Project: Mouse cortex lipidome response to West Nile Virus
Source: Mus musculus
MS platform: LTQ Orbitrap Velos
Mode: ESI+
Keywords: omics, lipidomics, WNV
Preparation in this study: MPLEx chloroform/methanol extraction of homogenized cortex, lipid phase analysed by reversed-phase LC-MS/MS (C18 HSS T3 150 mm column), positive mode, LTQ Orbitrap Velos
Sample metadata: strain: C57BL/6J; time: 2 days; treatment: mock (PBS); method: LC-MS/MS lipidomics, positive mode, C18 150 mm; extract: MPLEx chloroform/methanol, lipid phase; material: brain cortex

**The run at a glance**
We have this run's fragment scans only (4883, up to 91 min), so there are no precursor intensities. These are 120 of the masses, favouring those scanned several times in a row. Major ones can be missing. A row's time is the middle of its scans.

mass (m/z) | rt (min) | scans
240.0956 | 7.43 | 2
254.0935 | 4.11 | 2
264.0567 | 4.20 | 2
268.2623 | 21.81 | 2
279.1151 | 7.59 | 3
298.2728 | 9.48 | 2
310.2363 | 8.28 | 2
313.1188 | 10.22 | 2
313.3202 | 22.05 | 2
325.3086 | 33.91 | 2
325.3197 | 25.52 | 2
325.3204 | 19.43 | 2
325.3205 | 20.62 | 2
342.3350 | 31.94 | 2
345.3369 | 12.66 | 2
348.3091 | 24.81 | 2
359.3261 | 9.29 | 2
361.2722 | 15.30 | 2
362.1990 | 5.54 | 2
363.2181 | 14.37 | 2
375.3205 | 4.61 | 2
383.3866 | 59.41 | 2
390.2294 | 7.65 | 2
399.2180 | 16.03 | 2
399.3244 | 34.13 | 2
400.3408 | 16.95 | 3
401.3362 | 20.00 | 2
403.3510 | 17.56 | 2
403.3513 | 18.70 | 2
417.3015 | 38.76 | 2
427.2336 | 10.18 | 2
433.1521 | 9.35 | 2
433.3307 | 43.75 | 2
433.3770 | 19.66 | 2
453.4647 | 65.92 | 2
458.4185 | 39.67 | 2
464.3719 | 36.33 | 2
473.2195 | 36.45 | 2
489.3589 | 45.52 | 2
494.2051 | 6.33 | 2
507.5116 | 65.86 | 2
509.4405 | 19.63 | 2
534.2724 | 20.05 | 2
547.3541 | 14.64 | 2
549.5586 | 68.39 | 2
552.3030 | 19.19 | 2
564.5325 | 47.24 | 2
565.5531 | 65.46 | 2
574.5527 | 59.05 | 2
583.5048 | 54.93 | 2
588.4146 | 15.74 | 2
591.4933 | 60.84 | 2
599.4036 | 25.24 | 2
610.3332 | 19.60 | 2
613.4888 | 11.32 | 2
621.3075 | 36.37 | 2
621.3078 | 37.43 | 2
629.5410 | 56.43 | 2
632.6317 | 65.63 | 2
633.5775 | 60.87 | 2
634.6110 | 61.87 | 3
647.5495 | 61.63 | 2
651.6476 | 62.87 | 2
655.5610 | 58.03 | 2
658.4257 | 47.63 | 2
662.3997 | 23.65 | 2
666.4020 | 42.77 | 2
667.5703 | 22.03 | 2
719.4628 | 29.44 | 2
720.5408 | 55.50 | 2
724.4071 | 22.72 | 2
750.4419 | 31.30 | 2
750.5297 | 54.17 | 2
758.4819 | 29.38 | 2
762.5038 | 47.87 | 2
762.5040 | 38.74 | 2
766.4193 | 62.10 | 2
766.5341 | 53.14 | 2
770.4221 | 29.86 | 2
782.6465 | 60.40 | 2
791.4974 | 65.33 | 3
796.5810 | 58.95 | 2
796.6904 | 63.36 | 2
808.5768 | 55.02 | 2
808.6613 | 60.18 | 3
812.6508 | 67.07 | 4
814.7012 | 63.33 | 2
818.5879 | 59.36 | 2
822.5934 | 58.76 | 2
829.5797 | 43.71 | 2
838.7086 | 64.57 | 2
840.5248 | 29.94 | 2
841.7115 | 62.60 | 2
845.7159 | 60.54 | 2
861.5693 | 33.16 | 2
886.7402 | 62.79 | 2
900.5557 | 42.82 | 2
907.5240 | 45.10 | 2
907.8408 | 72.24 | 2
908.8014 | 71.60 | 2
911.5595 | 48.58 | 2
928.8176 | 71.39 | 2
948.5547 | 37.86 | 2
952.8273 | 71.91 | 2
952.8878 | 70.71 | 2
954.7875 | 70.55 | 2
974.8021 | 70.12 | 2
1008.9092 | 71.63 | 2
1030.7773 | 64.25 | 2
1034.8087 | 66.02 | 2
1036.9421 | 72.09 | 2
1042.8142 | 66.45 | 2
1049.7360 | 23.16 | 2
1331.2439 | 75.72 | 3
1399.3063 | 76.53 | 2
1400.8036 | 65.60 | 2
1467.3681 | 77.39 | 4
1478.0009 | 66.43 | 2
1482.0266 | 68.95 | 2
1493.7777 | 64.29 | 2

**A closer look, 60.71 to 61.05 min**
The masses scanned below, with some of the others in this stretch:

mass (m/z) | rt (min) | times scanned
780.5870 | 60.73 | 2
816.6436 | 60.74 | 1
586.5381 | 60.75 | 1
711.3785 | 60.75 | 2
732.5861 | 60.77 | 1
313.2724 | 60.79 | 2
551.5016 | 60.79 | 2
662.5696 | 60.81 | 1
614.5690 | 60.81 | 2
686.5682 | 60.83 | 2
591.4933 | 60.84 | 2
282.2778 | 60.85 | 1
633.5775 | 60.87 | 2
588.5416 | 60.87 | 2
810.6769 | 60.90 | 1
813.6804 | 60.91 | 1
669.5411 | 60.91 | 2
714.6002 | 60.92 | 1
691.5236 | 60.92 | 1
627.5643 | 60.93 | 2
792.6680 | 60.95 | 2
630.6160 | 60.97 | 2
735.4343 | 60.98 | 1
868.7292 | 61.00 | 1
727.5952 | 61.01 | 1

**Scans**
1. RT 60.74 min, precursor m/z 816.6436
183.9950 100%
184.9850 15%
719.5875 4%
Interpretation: Tentative composition C46H91NO8P+. Estimated probability 0.64.
Annotated peaks: 184.9850 C3H6O7P+

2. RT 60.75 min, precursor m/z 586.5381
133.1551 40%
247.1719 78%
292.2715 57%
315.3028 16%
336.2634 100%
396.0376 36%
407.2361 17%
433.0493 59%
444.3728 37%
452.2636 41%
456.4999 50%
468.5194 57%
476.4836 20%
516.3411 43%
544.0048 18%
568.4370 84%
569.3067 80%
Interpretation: Composition C35H72NO5+; not identified further. A better scan would help confirm this.

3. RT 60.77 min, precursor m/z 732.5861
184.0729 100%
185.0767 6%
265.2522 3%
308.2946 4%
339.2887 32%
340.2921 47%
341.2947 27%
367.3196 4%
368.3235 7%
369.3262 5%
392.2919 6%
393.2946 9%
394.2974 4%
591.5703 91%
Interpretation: Tentative composition C41H83NO7P+. Estimated probability 0.81. Likely class: Glycerophospholipids.
Annotated peaks: 184.0729 C5H15NO4P+; 308.2946 C20H38NO+; 339.2887 C21H39O3+; 392.2919 C20H43NO4P+; 591.5703 C39H75O3+

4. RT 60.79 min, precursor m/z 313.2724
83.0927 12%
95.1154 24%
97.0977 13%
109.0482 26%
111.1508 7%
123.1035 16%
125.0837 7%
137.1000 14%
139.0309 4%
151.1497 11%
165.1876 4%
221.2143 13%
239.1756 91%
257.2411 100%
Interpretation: Tentative composition C19H37O3+. A better scan would help confirm this. Some main peaks are unassigned, so the spectrum may be mixed.

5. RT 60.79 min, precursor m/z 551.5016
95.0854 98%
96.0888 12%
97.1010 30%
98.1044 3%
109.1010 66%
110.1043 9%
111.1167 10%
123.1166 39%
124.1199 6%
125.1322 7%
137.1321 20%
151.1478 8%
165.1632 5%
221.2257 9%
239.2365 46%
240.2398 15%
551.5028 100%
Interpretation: Composition C35H67O4+; not identified further. Estimated probability 1.00. Likely class: Glycerolipids.
Annotated peaks: 95.0854 C7H11+; 97.1010 C7H13+; 109.1010 C8H13+; 111.1167 C8H15+; 123.1166 C9H15+; 125.1322 C9H17+; 137.1321 C10H17+; 151.1478 C11H19+; 165.1632 C12H21+; 221.2257 C16H29+; 239.2365 C16H31O+; 551.5028 precursor

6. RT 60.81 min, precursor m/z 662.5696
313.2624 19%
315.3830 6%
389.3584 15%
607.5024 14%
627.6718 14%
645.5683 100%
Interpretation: Tentative composition C41H76NO5+. A better scan would help confirm this. Estimated probability 0.78.
Annotated peaks: 645.5683 C41H75NO4+•

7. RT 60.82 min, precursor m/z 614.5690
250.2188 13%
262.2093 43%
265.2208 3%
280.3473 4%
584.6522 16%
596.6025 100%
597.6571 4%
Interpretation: Tentative composition C37H76NO5+. A better scan would help confirm this. Some main peaks are unassigned, so the spectrum may be mixed.

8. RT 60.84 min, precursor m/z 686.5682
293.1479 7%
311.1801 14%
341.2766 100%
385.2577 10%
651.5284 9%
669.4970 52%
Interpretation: Tentative composition C43H76NO5+. A better scan would help confirm this. Some main peaks are unassigned, so the spectrum may be mixed.

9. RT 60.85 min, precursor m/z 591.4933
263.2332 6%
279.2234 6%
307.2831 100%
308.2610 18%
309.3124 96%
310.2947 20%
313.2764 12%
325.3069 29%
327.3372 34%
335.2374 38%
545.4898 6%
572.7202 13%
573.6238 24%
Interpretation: Composition C35H68NaO5+; not identified further. This ion alone may not settle the call.

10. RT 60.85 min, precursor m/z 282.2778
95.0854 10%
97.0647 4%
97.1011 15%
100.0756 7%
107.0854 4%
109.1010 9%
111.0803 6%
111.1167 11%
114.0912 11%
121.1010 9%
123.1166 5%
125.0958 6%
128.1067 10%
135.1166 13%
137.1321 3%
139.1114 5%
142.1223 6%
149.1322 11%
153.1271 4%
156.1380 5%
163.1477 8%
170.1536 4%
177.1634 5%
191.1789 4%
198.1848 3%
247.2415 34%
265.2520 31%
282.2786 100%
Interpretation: A weak lead: FA 18:1 amide, C18H35NO, [M+H]+. Estimated probability 0.50.
Annotated peaks: 95.0854 C7H11+; 97.0647 C6H9O+; 97.1011 C7H13+; 100.0756 C5H10NO+; 107.0854 C8H11+; 109.1010 C8H13+; 111.0803 C7H11O+; 111.1167 C8H15+; 114.0912 C6H12NO+; 121.1010 C9H13+; 123.1166 C9H15+; 125.0958 C8H13O+; 128.1067 C7H14NO+; 135.1166 C10H15+; 137.1321 C10H17+; 139.1114 C9H15O+; 142.1223 C8H16NO+; 149.1322 C11H17+; 153.1271 C10H17O+; 156.1380 C9H18NO+; 170.1536 C10H20NO+; 198.1848 C12H24NO+ loss of C6H12; 247.2415 C18H31+ loss of H2O + NH3; 265.2520 C18H33O+ loss of NH3; 282.2786 precursor

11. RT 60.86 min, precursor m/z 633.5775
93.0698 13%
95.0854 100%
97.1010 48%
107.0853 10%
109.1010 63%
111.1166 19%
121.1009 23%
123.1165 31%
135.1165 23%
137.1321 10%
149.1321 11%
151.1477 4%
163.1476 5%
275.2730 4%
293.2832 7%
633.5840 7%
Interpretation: Tentative composition C41H77O4+. Estimated probability 0.81.
Annotated peaks: 93.0698 C7H9+; 95.0854 C7H11+; 97.1010 C7H13+; 107.0853 C8H11+; 109.1010 C8H13+; 111.1166 C8H15+; 121.1009 C9H13+; 123.1165 C9H15+; 135.1165 C10H15+; 137.1321 C10H17+; 149.1321 C11H17+; 163.1476 C12H19+; 275.2730 C20H35+; 293.2832 C20H37O+; 633.5840 precursor

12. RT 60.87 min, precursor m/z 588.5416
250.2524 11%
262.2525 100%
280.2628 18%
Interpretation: Candidate ion formulas, none certain: C37H70N3O2+, score 0.11. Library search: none.

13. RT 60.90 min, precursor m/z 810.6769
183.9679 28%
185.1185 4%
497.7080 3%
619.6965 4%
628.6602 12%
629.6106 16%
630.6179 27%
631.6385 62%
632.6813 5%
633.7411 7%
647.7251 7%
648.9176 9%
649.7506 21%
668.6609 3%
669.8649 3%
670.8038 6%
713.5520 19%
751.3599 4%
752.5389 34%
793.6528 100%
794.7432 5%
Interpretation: Tentative composition C48H92NO8+. Estimated probability 0.74. Likely class: Sphingolipids.
Annotated peaks: 629.6106 C42H79NO2+•; 630.6179 C42H80NO2+; 631.6385 C43H83O2+; 793.6528 C48H89O8+ loss of NH3

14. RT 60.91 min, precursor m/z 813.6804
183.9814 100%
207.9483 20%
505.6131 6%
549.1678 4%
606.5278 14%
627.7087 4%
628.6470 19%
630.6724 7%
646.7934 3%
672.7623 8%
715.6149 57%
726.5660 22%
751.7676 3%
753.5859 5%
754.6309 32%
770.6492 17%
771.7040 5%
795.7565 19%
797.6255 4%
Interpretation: Tentative composition C47H94N2O6P+. A better scan would help confirm this.

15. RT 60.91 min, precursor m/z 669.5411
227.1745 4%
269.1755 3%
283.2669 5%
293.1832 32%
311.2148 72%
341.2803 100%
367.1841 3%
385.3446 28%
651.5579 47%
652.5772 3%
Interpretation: Composition C43H73O5+; not identified further. A better scan would help confirm this. Some main peaks are unassigned, so the spectrum may be mixed.

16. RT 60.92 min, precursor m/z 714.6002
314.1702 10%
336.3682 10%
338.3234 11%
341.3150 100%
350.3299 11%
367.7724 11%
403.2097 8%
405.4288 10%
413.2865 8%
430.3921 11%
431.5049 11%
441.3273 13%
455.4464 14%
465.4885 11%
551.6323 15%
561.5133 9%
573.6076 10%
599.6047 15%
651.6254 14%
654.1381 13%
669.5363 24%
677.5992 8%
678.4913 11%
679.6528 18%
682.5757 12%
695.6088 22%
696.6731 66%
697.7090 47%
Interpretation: Tentative composition C45H80NO5+. A better scan would help confirm this.

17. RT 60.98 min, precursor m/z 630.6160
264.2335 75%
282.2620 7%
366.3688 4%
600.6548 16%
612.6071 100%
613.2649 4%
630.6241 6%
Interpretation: A weak lead: Cer 42:2;O2, C42H81NO3, [M+H-H2O]+. A better scan would help confirm this. Estimated probability 0.63.
Annotated peaks: 612.6071 C42H78NO+ loss of H2O; 630.6241 precursor

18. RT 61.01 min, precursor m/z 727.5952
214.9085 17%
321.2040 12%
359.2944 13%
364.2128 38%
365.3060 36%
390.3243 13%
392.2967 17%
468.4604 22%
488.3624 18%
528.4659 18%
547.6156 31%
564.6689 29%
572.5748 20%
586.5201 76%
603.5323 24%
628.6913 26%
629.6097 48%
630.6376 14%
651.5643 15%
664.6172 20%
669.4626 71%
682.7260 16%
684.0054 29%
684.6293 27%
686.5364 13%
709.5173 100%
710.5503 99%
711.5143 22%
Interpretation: Tentative composition C45H79N2O5+. This ion alone may not settle the call.

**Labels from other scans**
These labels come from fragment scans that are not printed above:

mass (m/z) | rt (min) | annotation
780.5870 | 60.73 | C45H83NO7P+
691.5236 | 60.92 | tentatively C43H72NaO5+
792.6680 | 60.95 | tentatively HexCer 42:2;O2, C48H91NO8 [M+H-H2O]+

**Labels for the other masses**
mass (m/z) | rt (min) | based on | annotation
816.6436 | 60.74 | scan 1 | tentatively C46H91NO8P+
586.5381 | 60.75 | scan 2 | probably C35H72NO5+
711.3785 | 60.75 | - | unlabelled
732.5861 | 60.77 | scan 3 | tentatively C41H83NO7P+
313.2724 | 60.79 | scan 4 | tentatively C19H37O3+ (the spectrum may be mixed)
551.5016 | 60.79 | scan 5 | C35H67O4+
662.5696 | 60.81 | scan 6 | tentatively C41H76NO5+
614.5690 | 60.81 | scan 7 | tentatively C37H76NO5+ (the spectrum may be mixed)
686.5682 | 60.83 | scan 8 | tentatively C43H76NO5+ (the spectrum may be mixed)
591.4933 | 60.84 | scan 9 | probably C35H68NaO5+
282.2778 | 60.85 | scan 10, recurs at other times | tentatively FA 18:1 amide, C18H35NO [M+H]+, usually a lab contaminant (perhaps background, or a peak's tail)
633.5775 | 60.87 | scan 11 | tentatively C41H77O4+
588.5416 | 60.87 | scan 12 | unlabelled
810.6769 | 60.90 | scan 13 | tentatively C48H92NO8+
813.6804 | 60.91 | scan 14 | tentatively C47H94N2O6P+
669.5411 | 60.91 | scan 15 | probably C43H73O5+ (the spectrum may be mixed)
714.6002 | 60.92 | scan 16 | tentatively C45H80NO5+
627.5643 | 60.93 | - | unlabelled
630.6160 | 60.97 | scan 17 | tentatively Cer 42:2;O2, C42H81NO3 [M+H-H2O]+
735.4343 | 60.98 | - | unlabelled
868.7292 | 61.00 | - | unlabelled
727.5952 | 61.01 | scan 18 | tentatively C45H79N2O5+